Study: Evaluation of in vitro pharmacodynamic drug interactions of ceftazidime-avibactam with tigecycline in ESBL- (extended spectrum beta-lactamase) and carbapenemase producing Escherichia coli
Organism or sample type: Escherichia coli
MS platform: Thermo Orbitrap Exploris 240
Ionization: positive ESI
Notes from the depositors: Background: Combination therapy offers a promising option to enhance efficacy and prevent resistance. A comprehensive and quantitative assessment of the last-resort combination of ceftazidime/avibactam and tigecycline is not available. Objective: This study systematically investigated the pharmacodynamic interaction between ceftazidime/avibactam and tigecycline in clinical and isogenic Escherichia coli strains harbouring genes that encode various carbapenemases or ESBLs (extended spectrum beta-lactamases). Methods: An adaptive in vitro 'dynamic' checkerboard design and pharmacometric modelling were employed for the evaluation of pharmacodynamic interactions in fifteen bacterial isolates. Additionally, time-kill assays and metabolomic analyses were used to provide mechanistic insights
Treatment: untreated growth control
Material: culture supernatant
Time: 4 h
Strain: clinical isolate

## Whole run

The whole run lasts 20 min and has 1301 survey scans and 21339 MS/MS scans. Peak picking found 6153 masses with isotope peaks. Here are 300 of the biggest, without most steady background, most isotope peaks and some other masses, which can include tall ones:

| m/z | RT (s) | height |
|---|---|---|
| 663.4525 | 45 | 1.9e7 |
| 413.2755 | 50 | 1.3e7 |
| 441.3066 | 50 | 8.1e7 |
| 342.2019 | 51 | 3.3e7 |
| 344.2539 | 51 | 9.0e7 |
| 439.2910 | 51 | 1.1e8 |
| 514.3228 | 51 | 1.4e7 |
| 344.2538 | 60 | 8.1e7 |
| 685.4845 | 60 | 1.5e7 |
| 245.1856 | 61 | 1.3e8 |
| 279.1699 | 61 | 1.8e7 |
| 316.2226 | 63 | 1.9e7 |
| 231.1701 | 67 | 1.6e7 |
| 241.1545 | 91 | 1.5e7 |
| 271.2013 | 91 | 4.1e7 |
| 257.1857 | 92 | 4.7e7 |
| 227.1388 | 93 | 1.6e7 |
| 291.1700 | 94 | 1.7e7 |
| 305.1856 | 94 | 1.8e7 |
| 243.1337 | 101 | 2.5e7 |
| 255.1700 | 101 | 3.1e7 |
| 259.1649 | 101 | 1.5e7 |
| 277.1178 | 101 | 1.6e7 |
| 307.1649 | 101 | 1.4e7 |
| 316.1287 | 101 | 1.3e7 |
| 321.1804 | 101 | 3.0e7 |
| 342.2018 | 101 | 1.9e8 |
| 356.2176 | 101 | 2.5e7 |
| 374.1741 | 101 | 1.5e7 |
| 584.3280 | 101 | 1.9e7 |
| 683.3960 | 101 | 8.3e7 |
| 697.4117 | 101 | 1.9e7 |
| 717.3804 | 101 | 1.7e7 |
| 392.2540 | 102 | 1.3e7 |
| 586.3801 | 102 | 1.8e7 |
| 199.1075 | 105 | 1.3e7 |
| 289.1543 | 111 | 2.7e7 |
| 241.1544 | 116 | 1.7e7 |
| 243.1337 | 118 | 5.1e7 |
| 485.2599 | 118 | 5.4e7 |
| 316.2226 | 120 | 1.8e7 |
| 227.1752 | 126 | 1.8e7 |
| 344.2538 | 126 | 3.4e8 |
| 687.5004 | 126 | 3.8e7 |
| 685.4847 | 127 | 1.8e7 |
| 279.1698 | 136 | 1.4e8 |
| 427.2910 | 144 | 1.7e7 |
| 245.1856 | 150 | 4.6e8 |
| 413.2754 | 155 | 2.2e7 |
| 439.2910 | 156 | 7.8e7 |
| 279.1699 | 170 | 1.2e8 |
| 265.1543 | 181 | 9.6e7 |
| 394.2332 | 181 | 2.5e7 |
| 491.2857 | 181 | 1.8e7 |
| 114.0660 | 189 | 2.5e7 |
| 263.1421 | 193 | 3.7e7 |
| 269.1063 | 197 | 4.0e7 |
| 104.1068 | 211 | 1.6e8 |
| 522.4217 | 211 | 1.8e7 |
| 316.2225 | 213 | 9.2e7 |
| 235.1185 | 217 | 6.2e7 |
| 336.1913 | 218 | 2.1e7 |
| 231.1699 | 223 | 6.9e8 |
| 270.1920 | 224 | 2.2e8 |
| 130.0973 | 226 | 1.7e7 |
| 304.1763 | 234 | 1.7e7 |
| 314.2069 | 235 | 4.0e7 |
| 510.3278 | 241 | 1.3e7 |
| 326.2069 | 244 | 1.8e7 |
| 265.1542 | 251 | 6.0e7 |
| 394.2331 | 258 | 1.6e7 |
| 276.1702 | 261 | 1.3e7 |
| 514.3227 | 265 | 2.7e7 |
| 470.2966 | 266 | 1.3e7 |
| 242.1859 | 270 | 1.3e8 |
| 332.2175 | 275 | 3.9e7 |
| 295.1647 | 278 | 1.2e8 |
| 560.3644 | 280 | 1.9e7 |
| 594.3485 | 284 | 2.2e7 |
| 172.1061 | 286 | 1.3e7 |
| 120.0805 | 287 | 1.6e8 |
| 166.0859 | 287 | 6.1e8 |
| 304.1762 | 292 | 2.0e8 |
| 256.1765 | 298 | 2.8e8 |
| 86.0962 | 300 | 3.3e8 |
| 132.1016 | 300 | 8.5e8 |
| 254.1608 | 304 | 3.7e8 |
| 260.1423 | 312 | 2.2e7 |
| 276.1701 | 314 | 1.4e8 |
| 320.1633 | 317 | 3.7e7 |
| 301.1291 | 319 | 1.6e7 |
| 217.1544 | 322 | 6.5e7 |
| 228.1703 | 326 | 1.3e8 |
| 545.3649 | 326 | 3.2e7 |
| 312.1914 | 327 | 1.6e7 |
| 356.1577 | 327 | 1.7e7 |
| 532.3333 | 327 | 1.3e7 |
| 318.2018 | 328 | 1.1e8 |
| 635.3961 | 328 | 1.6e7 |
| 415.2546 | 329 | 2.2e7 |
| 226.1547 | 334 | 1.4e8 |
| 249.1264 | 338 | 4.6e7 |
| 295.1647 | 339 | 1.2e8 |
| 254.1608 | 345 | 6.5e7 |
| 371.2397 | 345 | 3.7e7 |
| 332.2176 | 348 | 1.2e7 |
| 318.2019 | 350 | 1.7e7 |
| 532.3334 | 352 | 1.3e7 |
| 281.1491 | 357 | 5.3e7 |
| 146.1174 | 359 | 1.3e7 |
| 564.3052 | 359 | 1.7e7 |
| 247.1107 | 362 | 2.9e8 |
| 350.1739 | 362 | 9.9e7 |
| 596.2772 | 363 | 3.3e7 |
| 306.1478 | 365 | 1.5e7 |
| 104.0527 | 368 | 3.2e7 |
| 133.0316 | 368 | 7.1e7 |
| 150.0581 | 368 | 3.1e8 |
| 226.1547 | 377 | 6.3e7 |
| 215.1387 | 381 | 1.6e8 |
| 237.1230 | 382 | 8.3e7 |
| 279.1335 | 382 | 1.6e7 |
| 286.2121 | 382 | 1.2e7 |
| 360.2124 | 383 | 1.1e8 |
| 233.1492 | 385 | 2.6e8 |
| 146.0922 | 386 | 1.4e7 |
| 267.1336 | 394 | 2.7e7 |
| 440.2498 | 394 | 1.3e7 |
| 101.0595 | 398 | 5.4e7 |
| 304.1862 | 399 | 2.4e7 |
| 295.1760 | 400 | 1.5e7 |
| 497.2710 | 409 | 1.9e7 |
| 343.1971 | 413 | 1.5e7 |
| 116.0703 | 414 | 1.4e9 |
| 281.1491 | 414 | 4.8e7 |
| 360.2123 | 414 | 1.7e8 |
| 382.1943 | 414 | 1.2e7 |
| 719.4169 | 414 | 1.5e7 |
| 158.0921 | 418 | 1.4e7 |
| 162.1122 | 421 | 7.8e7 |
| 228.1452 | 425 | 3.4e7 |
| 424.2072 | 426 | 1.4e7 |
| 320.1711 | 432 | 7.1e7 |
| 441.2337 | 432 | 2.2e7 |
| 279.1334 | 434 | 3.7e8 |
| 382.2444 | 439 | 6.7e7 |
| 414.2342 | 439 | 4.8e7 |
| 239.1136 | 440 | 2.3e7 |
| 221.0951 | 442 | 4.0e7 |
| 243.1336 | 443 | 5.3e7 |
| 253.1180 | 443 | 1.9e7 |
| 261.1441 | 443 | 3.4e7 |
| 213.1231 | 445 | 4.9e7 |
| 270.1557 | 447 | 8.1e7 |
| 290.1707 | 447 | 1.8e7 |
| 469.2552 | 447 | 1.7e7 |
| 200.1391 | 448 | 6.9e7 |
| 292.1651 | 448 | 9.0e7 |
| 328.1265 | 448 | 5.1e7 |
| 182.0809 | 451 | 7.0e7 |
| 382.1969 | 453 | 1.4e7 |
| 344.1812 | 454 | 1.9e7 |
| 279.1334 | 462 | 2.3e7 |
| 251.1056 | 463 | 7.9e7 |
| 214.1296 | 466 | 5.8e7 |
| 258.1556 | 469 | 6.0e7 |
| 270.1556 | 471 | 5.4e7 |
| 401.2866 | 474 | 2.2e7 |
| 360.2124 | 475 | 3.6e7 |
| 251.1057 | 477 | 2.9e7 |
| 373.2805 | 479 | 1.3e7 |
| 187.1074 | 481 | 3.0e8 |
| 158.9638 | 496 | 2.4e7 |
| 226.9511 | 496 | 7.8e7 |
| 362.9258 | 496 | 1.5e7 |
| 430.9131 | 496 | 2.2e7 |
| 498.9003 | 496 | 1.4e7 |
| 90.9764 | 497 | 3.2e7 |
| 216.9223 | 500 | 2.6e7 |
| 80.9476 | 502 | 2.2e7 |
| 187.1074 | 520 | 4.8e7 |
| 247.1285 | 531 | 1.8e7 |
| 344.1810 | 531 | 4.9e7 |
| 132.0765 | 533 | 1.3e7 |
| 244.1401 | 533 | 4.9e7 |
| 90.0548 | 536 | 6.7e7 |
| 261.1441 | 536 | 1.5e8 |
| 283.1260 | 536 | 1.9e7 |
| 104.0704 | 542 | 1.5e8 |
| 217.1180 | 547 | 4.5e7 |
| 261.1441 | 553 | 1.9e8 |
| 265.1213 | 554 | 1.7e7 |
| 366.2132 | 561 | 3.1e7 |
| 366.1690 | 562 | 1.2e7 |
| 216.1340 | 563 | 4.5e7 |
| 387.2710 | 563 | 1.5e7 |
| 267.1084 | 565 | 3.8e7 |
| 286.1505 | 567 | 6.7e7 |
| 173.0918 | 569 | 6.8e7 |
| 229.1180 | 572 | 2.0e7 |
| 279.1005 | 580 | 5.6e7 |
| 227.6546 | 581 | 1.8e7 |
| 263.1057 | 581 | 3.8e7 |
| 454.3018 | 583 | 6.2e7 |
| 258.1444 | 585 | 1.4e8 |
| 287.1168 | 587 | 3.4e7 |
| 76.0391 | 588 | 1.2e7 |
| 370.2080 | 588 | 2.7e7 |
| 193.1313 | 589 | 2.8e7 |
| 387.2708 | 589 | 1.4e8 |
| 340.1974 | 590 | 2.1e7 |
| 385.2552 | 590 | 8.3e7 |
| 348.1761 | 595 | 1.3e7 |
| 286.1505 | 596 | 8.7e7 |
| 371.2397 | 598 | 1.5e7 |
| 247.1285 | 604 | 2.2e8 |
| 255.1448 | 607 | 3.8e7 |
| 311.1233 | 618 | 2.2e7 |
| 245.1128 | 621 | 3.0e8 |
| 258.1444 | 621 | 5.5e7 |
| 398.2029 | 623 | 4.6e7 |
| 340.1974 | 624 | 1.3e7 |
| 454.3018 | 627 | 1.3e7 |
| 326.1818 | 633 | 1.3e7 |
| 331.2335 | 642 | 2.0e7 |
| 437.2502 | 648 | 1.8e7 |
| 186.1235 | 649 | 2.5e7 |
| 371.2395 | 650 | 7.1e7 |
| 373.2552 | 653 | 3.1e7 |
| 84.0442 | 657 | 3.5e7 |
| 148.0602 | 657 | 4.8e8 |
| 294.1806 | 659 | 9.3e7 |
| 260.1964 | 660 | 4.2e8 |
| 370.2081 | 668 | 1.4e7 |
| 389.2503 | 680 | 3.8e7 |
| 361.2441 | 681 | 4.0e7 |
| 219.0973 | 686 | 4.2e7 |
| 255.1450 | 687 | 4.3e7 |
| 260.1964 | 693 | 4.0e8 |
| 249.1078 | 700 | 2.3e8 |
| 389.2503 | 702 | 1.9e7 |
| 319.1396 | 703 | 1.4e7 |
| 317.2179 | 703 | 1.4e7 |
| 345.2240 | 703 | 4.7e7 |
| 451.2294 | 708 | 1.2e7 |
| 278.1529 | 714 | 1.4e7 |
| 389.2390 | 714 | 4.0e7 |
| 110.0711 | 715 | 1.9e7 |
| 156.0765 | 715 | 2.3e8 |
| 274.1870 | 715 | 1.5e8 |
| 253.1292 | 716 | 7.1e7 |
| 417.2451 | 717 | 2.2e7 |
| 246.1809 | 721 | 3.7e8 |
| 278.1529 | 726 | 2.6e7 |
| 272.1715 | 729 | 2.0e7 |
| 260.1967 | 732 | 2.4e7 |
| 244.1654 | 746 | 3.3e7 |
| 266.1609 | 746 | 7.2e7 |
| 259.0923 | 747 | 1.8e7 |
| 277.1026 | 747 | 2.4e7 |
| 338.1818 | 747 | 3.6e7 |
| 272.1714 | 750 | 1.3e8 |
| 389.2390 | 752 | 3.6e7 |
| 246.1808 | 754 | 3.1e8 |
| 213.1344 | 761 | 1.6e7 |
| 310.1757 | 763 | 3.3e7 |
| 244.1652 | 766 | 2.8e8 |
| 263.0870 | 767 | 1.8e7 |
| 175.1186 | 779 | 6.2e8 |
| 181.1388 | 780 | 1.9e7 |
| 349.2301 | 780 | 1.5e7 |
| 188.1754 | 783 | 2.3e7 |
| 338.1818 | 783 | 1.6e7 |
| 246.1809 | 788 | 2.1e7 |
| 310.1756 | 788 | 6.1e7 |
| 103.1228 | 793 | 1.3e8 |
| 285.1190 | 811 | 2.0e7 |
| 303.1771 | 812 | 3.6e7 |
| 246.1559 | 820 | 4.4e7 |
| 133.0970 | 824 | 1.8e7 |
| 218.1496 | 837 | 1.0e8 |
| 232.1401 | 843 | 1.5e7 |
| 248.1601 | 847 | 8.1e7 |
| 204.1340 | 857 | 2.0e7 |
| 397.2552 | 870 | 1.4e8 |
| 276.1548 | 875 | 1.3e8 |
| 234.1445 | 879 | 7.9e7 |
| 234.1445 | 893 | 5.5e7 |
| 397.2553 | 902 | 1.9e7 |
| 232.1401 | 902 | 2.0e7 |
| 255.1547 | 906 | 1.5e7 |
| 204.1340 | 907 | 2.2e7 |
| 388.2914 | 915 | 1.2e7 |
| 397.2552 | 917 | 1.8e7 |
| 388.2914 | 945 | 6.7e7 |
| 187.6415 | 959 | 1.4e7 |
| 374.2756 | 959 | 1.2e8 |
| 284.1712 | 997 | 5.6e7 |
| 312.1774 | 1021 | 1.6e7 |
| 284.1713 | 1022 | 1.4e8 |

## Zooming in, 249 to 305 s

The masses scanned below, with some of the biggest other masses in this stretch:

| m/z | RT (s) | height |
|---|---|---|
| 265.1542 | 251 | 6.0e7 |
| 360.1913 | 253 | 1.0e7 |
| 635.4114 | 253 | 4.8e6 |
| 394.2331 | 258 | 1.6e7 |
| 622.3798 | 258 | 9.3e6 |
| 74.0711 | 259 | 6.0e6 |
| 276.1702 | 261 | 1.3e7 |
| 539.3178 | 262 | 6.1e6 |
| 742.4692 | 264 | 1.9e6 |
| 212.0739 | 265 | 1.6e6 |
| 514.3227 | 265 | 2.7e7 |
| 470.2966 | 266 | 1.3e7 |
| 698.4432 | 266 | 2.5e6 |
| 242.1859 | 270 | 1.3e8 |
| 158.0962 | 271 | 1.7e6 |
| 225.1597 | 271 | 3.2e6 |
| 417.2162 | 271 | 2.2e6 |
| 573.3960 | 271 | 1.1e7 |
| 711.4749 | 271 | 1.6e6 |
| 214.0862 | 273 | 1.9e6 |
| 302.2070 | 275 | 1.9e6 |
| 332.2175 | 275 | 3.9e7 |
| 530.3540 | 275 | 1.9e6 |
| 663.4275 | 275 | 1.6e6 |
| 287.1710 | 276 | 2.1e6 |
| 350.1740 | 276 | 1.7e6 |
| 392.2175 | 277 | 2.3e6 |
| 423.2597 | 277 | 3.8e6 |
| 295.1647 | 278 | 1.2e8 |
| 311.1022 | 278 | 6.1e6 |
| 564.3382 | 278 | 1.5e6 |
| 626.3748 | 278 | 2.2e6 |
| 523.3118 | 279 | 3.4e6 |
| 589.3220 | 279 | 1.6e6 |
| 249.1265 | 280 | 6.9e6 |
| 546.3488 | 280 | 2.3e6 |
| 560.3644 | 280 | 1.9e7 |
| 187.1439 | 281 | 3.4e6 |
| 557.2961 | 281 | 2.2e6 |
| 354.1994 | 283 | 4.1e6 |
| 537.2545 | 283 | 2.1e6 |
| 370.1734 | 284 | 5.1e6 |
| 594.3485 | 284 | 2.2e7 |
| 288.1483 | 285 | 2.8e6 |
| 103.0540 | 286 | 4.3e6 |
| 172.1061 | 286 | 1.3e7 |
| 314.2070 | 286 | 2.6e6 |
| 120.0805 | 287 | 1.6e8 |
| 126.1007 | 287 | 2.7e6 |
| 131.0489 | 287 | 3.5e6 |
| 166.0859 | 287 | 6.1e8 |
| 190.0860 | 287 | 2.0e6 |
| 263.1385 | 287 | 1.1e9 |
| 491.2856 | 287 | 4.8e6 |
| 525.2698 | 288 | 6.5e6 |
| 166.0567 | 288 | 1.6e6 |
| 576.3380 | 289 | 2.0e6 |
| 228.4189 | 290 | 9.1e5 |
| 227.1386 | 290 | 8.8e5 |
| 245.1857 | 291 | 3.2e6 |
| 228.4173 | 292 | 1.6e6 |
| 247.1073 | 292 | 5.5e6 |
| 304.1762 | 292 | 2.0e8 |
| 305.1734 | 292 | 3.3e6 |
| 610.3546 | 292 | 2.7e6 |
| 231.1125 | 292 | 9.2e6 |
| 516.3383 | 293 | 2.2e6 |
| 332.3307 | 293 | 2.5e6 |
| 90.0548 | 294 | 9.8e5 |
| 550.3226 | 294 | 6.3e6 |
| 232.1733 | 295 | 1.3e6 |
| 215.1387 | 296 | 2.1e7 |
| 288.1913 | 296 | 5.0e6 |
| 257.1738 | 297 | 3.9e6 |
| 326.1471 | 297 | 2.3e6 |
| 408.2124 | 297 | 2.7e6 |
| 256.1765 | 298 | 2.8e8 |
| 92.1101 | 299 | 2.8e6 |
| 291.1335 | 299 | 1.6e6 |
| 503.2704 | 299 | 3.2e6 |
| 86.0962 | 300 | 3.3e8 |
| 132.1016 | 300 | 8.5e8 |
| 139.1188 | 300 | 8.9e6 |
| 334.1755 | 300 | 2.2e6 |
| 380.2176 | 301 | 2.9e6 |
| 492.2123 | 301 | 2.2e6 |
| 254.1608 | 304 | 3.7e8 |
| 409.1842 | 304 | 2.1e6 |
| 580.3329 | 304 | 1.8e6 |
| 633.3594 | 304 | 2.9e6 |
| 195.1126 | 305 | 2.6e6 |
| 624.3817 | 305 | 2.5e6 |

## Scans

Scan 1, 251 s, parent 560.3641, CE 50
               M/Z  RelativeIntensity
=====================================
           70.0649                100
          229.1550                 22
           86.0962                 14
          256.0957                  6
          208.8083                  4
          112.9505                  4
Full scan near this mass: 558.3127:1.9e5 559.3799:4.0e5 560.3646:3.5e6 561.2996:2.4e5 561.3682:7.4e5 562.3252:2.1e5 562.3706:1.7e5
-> Low-mass fragments fit 86.0962 C5H12N+, 70.0649 C4H8N+.

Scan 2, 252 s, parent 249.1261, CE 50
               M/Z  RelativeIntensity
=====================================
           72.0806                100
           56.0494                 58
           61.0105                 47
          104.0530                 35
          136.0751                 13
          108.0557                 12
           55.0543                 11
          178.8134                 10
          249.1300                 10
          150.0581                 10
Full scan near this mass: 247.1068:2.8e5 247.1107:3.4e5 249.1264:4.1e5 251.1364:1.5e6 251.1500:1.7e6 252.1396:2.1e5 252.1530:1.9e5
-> [M+H]+ of C10H20N2O3S; a weak lead is met-val, CSCCC(N)C(=O)NC(C(=O)O)C(C)C or something close to it.
Peak assignments:
  55.0543 C4H7+
  56.0494 C3H6N+
  61.0105 C2H5S+
  72.0806 C4H10N+
  104.0530 C4H10NS+
  136.0751 C8H10NO+
  150.0581 C5H12NO2S+

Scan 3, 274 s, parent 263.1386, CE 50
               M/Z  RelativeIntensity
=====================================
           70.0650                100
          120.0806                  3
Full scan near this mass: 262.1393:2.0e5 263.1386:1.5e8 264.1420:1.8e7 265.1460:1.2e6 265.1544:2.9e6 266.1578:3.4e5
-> [M+H]+ of C14H18N2O3; a weak lead is Prolylyphenylalanine, O=C(O)C(Cc1ccccc1)NC(=O)C1CCCN1 or something close to it.
Peak assignments:
  70.0650 C4H8N+

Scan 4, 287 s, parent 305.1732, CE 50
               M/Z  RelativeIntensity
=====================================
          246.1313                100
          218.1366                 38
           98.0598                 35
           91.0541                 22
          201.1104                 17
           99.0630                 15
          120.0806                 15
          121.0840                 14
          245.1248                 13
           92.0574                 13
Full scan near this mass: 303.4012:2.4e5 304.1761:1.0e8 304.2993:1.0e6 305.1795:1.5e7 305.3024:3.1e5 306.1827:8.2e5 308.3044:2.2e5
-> Low-mass fragments fit 120.0806 C8H10N+, 98.0598 C5H8NO+, 91.0541 C7H7+. The spectrum may be mixed.

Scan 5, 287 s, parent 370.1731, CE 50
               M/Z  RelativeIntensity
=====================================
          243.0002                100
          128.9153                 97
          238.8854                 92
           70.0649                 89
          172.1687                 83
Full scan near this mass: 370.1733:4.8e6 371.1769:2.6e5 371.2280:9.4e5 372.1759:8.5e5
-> The ion is C15H29KN3O5+. Another ion of the same compound would help confirm this. Some main peaks are unassigned, so the spectrum may be mixed.

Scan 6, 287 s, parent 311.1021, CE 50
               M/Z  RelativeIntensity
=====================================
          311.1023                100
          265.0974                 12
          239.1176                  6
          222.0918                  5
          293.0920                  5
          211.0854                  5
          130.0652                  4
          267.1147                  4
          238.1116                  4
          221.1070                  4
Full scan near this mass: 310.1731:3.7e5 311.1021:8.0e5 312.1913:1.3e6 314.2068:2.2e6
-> C17H15N2O4+; most likely C17H14N2O4 as [M+H]+. No structure assigned.
Peak assignments:
  130.0652 C9H8N+
  211.0854 C13H11N2O+
  221.1070 C15H13N2+
  222.0918 C15H12NO+
  239.1176 C15H15N2O+
  265.0974 C16H13N2O2+
  293.0920 C17H13N2O3+
  311.1023 C17H15N2O4+ precursor

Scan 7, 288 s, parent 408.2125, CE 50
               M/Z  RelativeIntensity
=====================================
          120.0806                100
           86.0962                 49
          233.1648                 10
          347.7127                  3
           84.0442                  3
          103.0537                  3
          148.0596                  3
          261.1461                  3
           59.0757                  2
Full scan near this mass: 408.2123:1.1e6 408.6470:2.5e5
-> C20H30N3O6+; most likely C20H29N3O6 as [M+H]+. No structure assigned.
Peak assignments:
  86.0962 C5H12N+
  120.0806 C8H10N+
  233.1648 C14H21N2O+
Structure candidates for C20H29N3O6 [M+H]+, most likely first:
  Leu-Phe-Glu, CC(C)CC(N)C(=O)NC(Cc1ccccc1)C(=O)NC(CCC(=O)O)C(=O)O, p=28%
  Ile-Phe-Glu, CCC(C)C(N)C(=O)NC(Cc1ccccc1)C(=O)NC(CCC(=O)O)C(=O)O, p=17%
  other, p=55%

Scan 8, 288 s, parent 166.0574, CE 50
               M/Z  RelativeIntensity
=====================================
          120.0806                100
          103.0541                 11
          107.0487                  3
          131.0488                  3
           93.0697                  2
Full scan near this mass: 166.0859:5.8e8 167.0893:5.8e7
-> Low-mass fragments fit 120.0806 C8H10N+, 103.0541 C8H7+. The spectrum may be mixed.

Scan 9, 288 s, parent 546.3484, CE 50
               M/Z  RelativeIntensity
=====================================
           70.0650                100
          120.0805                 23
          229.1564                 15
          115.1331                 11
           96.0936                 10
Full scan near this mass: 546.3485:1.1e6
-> Low-mass fragments fit 120.0805 C8H10N+, 70.0650 C4H8N+.

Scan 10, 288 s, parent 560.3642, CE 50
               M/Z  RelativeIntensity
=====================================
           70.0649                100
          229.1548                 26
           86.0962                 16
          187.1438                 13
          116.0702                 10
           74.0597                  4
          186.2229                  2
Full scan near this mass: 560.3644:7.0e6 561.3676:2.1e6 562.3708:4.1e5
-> Low-mass fragments fit 116.0702 C5H10NO2+, 86.0962 C5H12N+, 70.0649 C4H8N+.

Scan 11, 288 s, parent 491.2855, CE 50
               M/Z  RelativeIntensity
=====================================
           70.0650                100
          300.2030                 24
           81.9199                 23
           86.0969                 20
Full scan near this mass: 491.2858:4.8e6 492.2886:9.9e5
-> C25H39N4O6+; most likely C25H38N4O6 as [M+H]+. No structure assigned. This scan alone may not settle the call.
Peak assignments:
  70.0650 C4H8N+
  86.0969 C5H12N+
Structure candidates for C25H38N4O6 [M+H]+, most likely first:
  CC(C)CC(NC(=O)C(N)C(C)C)C(=O)N1CCCC1C(=O)NC(Cc1ccc(O)cc1)C(=O)O (in silico), p=7%
  CCC(C)C(NC(=O)C(N)C(C)C)C(=O)N1CCCC1C(=O)NC(Cc1ccc(O)cc1)C(=O)O (in silico), p=4%
  other, p=89%

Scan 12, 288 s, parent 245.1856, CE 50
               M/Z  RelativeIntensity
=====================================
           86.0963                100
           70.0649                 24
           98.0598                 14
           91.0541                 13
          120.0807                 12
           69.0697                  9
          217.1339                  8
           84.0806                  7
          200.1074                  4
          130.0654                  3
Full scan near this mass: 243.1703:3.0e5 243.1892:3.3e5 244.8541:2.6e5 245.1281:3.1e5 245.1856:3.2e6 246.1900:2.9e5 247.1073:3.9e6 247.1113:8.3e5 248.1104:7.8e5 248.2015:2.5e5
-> [M+H]+ of C12H24N2O3; a weak lead is H-Leu-Ile-OH, CCC(C)C(NC(=O)C(N)CC(C)C)C(=O)O or something close to it.
Peak assignments:
  69.0697 C5H9+
  70.0649 C4H8N+
  84.0806 C5H10N+
  86.0963 C5H12N+
  91.0541 C7H7+
  98.0598 C5H8NO+
  120.0807 C8H10N+

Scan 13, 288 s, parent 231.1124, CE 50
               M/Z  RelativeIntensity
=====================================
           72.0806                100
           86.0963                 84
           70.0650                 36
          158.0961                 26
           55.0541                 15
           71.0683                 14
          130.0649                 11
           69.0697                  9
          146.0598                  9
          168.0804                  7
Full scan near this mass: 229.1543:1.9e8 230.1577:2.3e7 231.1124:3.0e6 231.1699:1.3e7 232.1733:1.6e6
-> [M+H]+ of C13H14N2O2, probably Tetrahydroharman-3-carboxylic acid, CC1NC(C(=O)O)Cc2c1[nH]c1ccccc21. The spectrum may be mixed.
Peak assignments:
  55.0541 C4H7+
  69.0697 C5H9+
  70.0650 C4H8N+
  72.0806 C4H10N+
  130.0649 C9H8N+ indolylmethyl (quinolinium)
  146.0598 C9H8NO+
  158.0961 C11H12N+
  168.0804 C12H10N+
Structure candidates for C13H14N2O2 [M+H]+, most likely first:
  Tetrahydroharman-3-carboxylic acid, CC1NC(C(=O)O)Cc2c1[nH]c1ccccc21, p=83%
  other, p=17%

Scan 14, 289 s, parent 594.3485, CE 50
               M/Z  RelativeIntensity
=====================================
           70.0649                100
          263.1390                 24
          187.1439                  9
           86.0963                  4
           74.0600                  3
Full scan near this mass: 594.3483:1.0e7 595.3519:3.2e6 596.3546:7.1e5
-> Best ion formula, uncertain: C29H48N5O8+.
Peak assignments:
  70.0649 C4H8N+
  86.0963 C5H12N+
  187.1439 C9H19N2O2+
  263.1390 C14H19N2O3+

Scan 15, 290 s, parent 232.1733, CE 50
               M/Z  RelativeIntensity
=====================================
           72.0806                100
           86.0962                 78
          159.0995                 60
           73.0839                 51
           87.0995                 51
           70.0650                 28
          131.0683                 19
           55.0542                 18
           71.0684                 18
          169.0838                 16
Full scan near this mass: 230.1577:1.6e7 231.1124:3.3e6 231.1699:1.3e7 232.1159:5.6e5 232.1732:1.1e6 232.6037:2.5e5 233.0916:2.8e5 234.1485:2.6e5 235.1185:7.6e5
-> The ion is C11H23N2O3+. What was isolated is the M+1 isotope of that ion.

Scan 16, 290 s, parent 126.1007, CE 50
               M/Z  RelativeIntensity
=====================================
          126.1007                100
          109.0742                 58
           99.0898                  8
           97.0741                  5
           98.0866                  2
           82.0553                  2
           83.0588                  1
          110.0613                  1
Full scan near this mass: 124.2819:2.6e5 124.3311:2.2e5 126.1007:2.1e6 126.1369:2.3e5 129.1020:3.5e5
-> Neutral losses: NH3 to 109.0742, HCN to 99.0898.

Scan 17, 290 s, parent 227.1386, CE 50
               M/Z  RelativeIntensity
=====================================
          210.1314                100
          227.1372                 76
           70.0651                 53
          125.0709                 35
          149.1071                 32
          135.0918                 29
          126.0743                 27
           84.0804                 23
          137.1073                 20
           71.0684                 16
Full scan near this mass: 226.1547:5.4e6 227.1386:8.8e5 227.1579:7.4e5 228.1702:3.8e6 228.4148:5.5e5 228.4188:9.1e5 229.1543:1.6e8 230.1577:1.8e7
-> Low-mass fragments fit 149.1071 C9H13N2+, 137.1073 C8H13N2+, 135.0918 C8H11N2+, 125.0709 C6H9N2O+, 84.0804 C5H10N+, 70.0651 C4H8N+.

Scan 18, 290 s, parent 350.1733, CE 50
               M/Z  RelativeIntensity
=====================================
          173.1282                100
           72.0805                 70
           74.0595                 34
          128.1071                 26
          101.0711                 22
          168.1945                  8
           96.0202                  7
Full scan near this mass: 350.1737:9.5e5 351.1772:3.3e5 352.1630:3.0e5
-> [M+H]+ of C14H27N3O5S; a weak lead is Thr-Val-Met, CSCCC(NC(=O)C(NC(=O)C(N)C(C)O)C(C)C)C(=O)O or something close to it. Likely class: Carboxylic acids and derivatives.
Peak assignments:
  72.0805 C4H10N+
  74.0595 C3H8NO+
  101.0711 C4H9N2O+
  128.1071 C7H14NO+
  173.1282 C8H17N2O2+

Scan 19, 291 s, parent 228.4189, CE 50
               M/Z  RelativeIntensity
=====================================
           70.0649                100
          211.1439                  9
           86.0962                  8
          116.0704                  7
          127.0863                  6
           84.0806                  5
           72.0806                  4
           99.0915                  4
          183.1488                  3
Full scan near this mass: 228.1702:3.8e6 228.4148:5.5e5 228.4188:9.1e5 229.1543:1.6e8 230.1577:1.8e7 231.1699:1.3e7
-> No annotation. The spectrum may be mixed.

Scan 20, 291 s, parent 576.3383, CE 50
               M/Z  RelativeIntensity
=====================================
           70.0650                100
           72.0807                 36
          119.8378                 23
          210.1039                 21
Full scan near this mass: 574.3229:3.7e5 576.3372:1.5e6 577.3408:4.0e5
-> Best ion formula, uncertain: C29H46N5O7+. This scan alone may not settle the call.
Peak assignments:
  70.0650 C4H8N+
  72.0807 C4H10N+
  210.1039 C15H14O+•

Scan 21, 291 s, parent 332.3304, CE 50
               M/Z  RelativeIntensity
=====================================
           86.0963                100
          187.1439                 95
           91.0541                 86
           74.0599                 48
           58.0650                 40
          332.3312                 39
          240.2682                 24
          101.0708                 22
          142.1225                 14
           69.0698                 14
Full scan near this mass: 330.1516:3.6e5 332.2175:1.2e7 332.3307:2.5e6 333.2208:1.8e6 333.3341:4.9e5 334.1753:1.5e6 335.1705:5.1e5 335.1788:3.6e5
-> [M]+ of C23H42N; probably Benzyl-dimethyl-tetradecylammonium, CCCCCCCCCCCCCC[N+](C)(C)Cc1ccccc1 or a near isomer. The spectrum may be mixed.
Peak assignments:
  58.0650 C3H8N+
  69.0698 C5H9+
  86.0963 C5H12N+
  91.0541 C7H7+
  240.2682 C16H34N+
  332.3312 C23H42N+ precursor

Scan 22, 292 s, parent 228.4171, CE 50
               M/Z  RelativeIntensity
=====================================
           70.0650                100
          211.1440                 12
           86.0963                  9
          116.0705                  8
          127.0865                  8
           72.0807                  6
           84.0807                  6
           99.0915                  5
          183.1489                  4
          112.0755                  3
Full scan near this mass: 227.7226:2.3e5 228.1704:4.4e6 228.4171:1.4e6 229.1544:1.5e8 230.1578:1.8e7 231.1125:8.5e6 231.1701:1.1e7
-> Unknown. The spectrum may be mixed.

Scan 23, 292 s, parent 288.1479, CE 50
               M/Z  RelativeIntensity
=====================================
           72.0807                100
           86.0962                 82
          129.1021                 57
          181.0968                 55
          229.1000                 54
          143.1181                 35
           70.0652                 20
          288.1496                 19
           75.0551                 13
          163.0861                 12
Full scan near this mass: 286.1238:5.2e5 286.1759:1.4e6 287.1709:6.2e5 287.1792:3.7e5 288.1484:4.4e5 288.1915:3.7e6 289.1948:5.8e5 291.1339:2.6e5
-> C11H22N5O2S+; most likely C11H21N5O2S as [M+H]+. No structure assigned. The spectrum may be mixed.
Peak assignments:
  70.0652 C4H8N+
  72.0807 C4H10N+
  75.0551 C2H7N2O+
  86.0962 C5H12N+
  129.1021 C6H13N2O+
  143.1181 C7H15N2O+
  163.0861 C9H11N2O+
  181.0968 C9H13N2O2+
  229.1000 C10H17N2O2S+
  288.1496 C11H22N5O2S+ precursor
Structure candidates for C11H21N5O2S [M+H]+, most likely first:
  CSCCC1NC(=O)C(CCCNC(=N)N)NC1=O (in silico), p=22%
  other, p=78%

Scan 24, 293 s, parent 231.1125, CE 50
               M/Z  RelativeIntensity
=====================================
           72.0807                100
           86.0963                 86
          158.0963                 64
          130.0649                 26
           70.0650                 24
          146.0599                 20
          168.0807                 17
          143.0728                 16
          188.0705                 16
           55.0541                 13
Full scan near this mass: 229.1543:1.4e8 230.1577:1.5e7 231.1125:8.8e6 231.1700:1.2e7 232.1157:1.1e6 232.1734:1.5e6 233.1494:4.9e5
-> [M+H]+ of C13H14N2O2, probably Tetrahydroharman-3-carboxylic acid, CC1NC(C(=O)O)Cc2c1[nH]c1ccccc21. The spectrum may be mixed.
Peak assignments:
  55.0541 C4H7+
  70.0650 C4H8N+
  72.0807 C4H10N+
  130.0649 C9H8N+ indolylmethyl (quinolinium)
  143.0728 C10H9N+•
  146.0599 C9H8NO+
  158.0963 C11H12N+
  168.0807 C12H10N+
  188.0705 C11H10NO2+
Structure candidates for C13H14N2O2 [M+H]+, most likely first:
  Tetrahydroharman-3-carboxylic acid, CC1NC(C(=O)O)Cc2c1[nH]c1ccccc21, p=76%
  CC1c2c([nH]c3ccccc23)CNC1C(=O)O, p=4%
  other, p=20%

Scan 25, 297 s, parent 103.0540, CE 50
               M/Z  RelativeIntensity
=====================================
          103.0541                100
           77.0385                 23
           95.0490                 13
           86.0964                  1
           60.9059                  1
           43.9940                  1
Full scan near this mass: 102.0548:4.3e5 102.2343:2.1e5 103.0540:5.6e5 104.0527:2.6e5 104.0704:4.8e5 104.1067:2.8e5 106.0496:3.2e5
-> The ion is C8H7+.
Peak assignments:
  77.0385 C6H5+
  103.0541 C8H7+ precursor

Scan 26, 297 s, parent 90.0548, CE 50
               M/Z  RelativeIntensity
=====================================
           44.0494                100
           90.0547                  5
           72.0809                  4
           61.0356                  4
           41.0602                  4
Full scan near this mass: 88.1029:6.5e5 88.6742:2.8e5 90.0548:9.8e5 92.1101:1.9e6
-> The ion is C3H8NO2+. Possibly formed in the source.
Peak assignments:
  44.0494 C2H6N+
  90.0547 C3H8NO2+ precursor

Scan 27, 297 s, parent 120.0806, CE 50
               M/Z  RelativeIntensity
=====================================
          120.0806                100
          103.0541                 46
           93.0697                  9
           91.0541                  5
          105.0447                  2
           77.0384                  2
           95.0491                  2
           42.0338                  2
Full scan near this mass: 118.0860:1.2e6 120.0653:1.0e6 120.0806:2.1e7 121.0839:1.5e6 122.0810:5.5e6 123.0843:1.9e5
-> The ion is C8H10N+.
Peak assignments:
  77.0384 C6H5+
  91.0541 C7H7+
  93.0697 C7H9+
  103.0541 C8H7+
  120.0806 C8H10N+ precursor

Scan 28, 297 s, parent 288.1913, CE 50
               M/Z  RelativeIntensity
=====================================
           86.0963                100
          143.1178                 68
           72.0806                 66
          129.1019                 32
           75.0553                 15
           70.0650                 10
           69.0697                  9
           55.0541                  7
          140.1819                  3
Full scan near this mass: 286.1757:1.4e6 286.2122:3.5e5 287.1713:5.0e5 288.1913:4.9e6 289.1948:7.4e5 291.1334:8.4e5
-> C13H26N3O4+; most likely C13H25N3O4 as [M+H]+. No structure assigned.
Peak assignments:
  55.0541 C4H7+
  69.0697 C5H9+
  70.0650 C4H8N+
  72.0806 C4H10N+
  75.0553 C2H7N2O+
  86.0963 C5H12N+
  129.1019 C6H13N2O+
  143.1178 C7H15N2O+
Structure candidates for C13H25N3O4 [M+H]+, most likely first:
  Gly-Val-Ile, CCC(C)C(NC(=O)C(NC(=O)CN)C(C)C)C(=O)O, p=8%
  Gly-Ile-Val, CCC(C)C(NC(=O)CN)C(=O)NC(C(=O)O)C(C)C, p=4%
  other, p=88%

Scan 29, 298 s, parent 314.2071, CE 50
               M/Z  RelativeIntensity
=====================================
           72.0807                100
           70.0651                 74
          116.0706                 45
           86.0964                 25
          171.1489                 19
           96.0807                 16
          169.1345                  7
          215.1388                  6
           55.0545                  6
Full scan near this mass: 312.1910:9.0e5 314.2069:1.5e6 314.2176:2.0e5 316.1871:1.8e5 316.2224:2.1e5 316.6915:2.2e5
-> C15H28N3O4+; most likely C15H27N3O4 as [M+H]+. No structure assigned.
Peak assignments:
  55.0545 C4H7+
  70.0651 C4H8N+
  72.0807 C4H10N+
  86.0964 C5H12N+
  96.0807 C6H10N+
  116.0706 C5H10NO2+
  171.1489 C9H19N2O+
  215.1388 C10H19N2O3+
Structure candidates for C15H27N3O4 [M+H]+, most likely first:
  Val-Val-Pro, CC(C)C(N)C(=O)NC(C(=O)N1CCCC1C(=O)O)C(C)C, p=45%
  other, p=55%

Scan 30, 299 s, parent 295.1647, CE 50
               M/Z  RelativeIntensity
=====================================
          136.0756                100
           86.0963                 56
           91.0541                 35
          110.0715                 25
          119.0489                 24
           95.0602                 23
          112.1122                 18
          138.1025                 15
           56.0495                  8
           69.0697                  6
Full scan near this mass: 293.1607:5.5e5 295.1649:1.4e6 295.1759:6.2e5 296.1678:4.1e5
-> [M+H]+ of C15H22N2O4; a weak lead is H-Tyr-Ile-OH, CCC(C)C(NC(=O)C(N)Cc1ccc(O)cc1)C(=O)O or something close to it.
Peak assignments:
  56.0495 C3H6N+
  69.0697 C5H9+
  86.0963 C5H12N+
  91.0541 C7H7+
  95.0602 C5H7N2+
  112.1122 C7H14N+
  119.0489 C8H7O+
  136.0756 C8H10NO+
Structure candidates for C15H22N2O4 [M+H]+, most likely first:
  H-Tyr-Ile-OH, CCC(C)C(NC(=O)C(N)Cc1ccc(O)cc1)C(=O)O, p=25%
  H-Tyr-Leu-OH, CC(C)CC(NC(=O)C(N)Cc1ccc(O)cc1)C(=O)O, p=7%
  other, p=68%

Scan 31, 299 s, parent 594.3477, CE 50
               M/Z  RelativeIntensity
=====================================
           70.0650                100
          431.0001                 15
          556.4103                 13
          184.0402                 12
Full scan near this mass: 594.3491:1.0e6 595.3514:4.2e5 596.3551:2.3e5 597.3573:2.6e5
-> Best ion formula, uncertain: C29H48N5O8+. This scan alone may not settle the call.
Peak assignments:
  70.0650 C4H8N+

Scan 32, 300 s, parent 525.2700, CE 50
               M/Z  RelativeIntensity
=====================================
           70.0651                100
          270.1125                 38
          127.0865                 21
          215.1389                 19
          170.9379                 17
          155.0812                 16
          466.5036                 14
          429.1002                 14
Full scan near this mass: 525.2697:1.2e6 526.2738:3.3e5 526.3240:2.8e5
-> This mass peaks at the same time as that of scan 3, and together they fit one molecule, C14H18N2O3, as [M+H]+ there and [2M+H]+ here. So this ion is probably C28H37N4O6+.
Peak assignments:
  70.0651 C4H8N+
  127.0865 C6H11N2O+
  155.0812 C7H11N2O2+
  215.1389 C10H19N2O3+
  270.1125 C16H16NO3+

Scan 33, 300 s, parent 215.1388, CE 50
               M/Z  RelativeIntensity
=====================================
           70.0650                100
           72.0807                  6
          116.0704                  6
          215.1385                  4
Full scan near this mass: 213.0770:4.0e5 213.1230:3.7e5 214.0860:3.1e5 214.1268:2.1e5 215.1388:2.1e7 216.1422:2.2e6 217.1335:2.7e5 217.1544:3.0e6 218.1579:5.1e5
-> [M+H]+ of C10H18N2O3; probably H-Pro-Val-OH, CC(C)C(NC(=O)C1CCCN1)C(=O)O or a near isomer.
Peak assignments:
  70.0650 C4H8N+
  72.0807 C4H10N+
  116.0704 C5H10NO2+
  215.1385 C10H19N2O3+ precursor

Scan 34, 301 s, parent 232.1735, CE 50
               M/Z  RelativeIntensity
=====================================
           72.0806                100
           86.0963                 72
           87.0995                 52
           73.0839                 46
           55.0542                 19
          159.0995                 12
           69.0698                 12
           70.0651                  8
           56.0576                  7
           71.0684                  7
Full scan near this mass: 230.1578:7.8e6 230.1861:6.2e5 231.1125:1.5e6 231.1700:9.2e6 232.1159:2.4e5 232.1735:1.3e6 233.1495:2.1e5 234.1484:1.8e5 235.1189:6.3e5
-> [M+H]+ of C11H22N2O3; a weak lead is ValylIsoleucine, CCC(C)C(NC(=O)C(N)C(C)C)C(=O)O or something close to it. Likely class: Carboxylic acids and derivatives. What was isolated is the M+1 isotope of that ion.

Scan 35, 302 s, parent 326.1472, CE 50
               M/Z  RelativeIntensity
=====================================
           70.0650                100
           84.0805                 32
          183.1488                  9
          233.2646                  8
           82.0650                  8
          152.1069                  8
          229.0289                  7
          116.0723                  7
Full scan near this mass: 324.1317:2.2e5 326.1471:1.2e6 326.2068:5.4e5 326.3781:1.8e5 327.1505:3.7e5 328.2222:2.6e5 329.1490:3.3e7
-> Elutes with scan 28, and together they fit one molecule, C13H25N3O4, as [M+H]+ there and [M+K]+ here. That would make the ion C13H25KN3O4+.
Peak assignments:
  70.0650 C4H8N+
  82.0650 C5H8N+
  84.0805 C5H10N+
  152.1069 C9H14NO+
  183.1488 C10H19N2O+

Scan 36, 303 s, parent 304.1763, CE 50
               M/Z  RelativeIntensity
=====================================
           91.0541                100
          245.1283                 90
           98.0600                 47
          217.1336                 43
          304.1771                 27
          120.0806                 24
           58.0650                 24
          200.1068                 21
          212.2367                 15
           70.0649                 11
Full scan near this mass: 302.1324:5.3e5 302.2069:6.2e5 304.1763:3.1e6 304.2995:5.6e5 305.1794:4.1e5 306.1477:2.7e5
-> [M+H]+ of C15H21N5O2; probably N=C(N)NCCCC1NC(=O)C(Cc2ccccc2)NC1=O or a near isomer.
Peak assignments:
  58.0650 C3H8N+
  70.0649 C4H8N+
  91.0541 C7H7+
  98.0600 C5H8NO+
  120.0806 C8H10N+
  200.1068 C13H14NO+
  217.1336 C13H17N2O+
  245.1283 C14H17N2O2+
  304.1771 C15H22N5O2+ precursor

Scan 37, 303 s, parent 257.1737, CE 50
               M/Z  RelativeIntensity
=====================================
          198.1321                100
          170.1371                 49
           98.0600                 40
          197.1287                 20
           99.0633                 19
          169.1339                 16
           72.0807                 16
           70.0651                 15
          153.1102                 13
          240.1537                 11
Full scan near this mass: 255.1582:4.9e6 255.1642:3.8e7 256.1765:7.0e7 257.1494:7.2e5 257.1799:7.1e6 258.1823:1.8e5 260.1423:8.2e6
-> Low-mass fragments fit 72.0807 C4H10N+, 70.0651 C4H8N+. The spectrum may be mixed.

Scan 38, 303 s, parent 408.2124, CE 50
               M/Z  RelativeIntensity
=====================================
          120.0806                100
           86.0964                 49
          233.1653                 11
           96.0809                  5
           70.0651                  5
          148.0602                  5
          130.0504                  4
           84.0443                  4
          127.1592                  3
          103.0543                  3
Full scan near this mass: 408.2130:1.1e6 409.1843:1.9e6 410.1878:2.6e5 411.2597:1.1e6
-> C20H30N3O6+; most likely C20H29N3O6 as [M+H]+. No structure assigned.
Peak assignments:
  70.0651 C4H8N+
  84.0443 C4H6NO+
  86.0964 C5H12N+
  96.0809 C6H10N+
  120.0806 C8H10N+
  130.0504 C5H8NO3+
  148.0602 C5H10NO4+
  233.1653 C14H21N2O+
Structure candidates for C20H29N3O6 [M+H]+, most likely first:
  Leu-Phe-Glu, CC(C)CC(N)C(=O)NC(Cc1ccccc1)C(=O)NC(CCC(=O)O)C(=O)O, p=28%
  Ile-Phe-Glu, CCC(C)C(N)C(=O)NC(Cc1ccccc1)C(=O)NC(CCC(=O)O)C(=O)O, p=17%
  other, p=55%

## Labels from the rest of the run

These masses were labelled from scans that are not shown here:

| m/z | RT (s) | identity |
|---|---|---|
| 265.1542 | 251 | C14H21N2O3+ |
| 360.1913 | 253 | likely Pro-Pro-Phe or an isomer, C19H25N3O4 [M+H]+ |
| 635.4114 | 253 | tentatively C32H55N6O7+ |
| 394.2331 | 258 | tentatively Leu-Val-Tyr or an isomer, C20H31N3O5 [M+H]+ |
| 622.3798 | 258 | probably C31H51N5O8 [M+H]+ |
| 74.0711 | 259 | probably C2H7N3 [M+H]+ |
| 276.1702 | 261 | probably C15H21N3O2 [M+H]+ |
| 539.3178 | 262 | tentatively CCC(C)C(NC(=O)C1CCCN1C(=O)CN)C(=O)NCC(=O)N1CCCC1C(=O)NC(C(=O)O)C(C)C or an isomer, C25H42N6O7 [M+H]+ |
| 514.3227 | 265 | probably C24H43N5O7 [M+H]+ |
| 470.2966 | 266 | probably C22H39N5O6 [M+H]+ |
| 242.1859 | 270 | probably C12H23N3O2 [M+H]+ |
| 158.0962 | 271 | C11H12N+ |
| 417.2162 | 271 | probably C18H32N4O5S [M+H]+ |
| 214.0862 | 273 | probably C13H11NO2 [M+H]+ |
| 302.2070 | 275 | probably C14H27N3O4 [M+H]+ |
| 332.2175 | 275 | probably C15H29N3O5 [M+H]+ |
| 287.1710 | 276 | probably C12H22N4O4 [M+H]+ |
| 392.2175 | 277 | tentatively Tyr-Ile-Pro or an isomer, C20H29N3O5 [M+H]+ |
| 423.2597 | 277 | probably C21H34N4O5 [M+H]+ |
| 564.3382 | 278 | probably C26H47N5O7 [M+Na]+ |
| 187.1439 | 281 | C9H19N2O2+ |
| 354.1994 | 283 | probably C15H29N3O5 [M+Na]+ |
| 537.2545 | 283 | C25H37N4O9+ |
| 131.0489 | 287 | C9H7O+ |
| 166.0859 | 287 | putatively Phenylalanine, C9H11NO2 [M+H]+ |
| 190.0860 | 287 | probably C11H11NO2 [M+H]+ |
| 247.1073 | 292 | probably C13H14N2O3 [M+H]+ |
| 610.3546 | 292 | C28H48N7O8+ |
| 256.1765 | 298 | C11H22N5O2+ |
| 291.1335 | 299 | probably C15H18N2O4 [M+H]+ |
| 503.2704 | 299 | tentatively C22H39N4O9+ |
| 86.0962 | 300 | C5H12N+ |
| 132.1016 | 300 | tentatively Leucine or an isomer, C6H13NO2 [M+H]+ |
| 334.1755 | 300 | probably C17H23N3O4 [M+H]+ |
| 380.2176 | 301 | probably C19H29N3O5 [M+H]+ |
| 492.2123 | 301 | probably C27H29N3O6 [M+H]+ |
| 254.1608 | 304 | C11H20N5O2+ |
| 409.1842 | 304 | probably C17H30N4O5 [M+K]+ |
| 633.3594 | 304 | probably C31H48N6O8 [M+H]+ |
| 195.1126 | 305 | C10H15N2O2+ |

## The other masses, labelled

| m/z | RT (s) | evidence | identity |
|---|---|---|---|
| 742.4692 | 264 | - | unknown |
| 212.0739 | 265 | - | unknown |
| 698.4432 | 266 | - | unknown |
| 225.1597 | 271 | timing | probably [M+H-NH3]+ of the molecule that gives 242.1859 (C12H23N3O2) |
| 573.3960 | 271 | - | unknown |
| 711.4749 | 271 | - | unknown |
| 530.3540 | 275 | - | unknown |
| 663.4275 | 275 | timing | probably [2M+H]+ of the molecule that gives 332.2175 (C15H29N3O5) |
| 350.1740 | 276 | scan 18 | tentatively Thr-Val-Met or an isomer, C14H27N3O5S [M+H]+ |
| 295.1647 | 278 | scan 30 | tentatively H-Tyr-Ile-OH or an isomer, C15H22N2O4 [M+H]+ |
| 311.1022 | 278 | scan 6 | probably C17H14N2O4 [M+H]+ |
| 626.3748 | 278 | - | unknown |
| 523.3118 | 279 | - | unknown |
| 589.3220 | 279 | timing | probably [2M+H]+ of the molecule that gives 295.1647 (tentatively H-Tyr-Ile-OH or an isomer) |
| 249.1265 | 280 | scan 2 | tentatively met-val or an isomer, C10H20N2O3S [M+H]+ |
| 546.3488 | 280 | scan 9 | unknown |
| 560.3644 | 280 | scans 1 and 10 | unknown |
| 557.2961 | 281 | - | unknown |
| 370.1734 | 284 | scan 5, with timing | probably [M+K]+ of the molecule that gives 354.1994 (C15H29N3O5) |
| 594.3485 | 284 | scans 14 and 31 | tentatively C29H48N5O8+ |
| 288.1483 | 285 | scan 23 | probably C11H21N5O2S [M+H]+ (the spectrum may be mixed) |
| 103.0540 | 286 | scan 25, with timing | C8H7+, probably an in-source fragment of the molecule that gives 120.0805 (C8H10N+) |
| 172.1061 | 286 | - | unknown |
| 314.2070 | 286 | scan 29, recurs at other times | probably C15H27N3O4 [M+H]+ (perhaps background, or a peak's tail) |
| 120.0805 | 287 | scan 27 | C8H10N+ |
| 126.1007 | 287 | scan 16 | unknown |
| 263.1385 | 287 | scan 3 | tentatively Prolylyphenylalanine or an isomer, C14H18N2O3 [M+H]+ |
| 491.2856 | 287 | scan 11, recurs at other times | probably C25H38N4O6 [M+H]+ (perhaps background, or a peak's tail) |
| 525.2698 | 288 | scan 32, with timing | probably [2M+H]+ of the molecule that gives 263.1385 (tentatively Prolylyphenylalanine or an isomer) |
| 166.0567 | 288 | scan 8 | unknown |
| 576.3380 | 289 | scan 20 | tentatively C29H46N5O7+ |
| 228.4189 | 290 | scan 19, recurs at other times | unknown (perhaps background, or a peak's tail) |
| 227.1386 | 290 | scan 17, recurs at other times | unknown (perhaps background, or a peak's tail) |
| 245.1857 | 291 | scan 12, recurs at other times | tentatively H-Leu-Ile-OH or an isomer, C12H24N2O3 [M+H]+ (perhaps background, or a peak's tail) |
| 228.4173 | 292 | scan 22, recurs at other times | unknown (perhaps background, or a peak's tail) |
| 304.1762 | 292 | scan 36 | likely N=C(N)NCCCC1NC(=O)C(Cc2ccccc2)NC1=O or an isomer, C15H21N5O2 [M+H]+ |
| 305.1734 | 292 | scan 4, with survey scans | probably an isotope peak of 304.1762 |
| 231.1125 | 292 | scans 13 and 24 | likely Tetrahydroharman-3-carboxylic acid, C13H14N2O2 [M+H]+ (the spectrum may be mixed) |
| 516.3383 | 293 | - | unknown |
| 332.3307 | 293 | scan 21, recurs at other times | likely Benzyl-dimethyl-tetradecylammonium or an isomer, C23H42N [M]+ (the spectrum may be mixed), usually a lab contaminant (perhaps background, or a peak's tail) |
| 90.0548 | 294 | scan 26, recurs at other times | C3H8NO2+ (perhaps background, or a peak's tail) |
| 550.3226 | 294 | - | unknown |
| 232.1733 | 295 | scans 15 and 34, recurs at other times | perhaps an isotope peak of C11H23N2O3+ (perhaps background, or a peak's tail) |
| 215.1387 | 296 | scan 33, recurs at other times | likely H-Pro-Val-OH or an isomer, C10H18N2O3 [M+H]+ (perhaps background, or a peak's tail) |
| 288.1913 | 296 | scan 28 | probably C13H25N3O4 [M+H]+ |
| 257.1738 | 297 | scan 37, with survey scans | probably an isotope peak of 256.1765 |
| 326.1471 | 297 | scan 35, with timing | probably [M+K]+ of the molecule that gives 288.1913 (C13H25N3O4) |
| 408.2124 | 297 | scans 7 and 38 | probably C20H29N3O6 [M+H]+ |
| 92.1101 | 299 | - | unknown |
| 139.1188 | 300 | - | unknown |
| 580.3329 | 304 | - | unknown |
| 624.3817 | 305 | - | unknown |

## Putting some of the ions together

- At 270 s, 2 masses probably come from one molecule, C12H23N3O2: 242.1859 [M+H]+ and 225.1597 [M+H-NH3]+.
- At 275 s, 2 masses probably come from one molecule, C15H29N3O5: 332.2175 [M+H]+ and 663.4275 [2M+H]+.
- At 278 s, 2 masses probably come from one molecule, tentatively H-Tyr-Ile-OH or an isomer (C15H22N2O4): 295.1647 [M+H]+ and 589.3220 [2M+H]+.
- At 283 s, 2 masses probably come from one molecule, C15H29N3O5: 354.1994 [M+Na]+ and 370.1734 [M+K]+.
- At 287 s, 2 masses probably come from one molecule, tentatively Prolylyphenylalanine or an isomer (C14H18N2O3): 263.1385 [M+H]+ and 525.2698 [2M+H]+.
- At 296 s, 2 masses probably come from one molecule, C13H25N3O4: 288.1913 [M+H]+ and 326.1471 [M+K]+.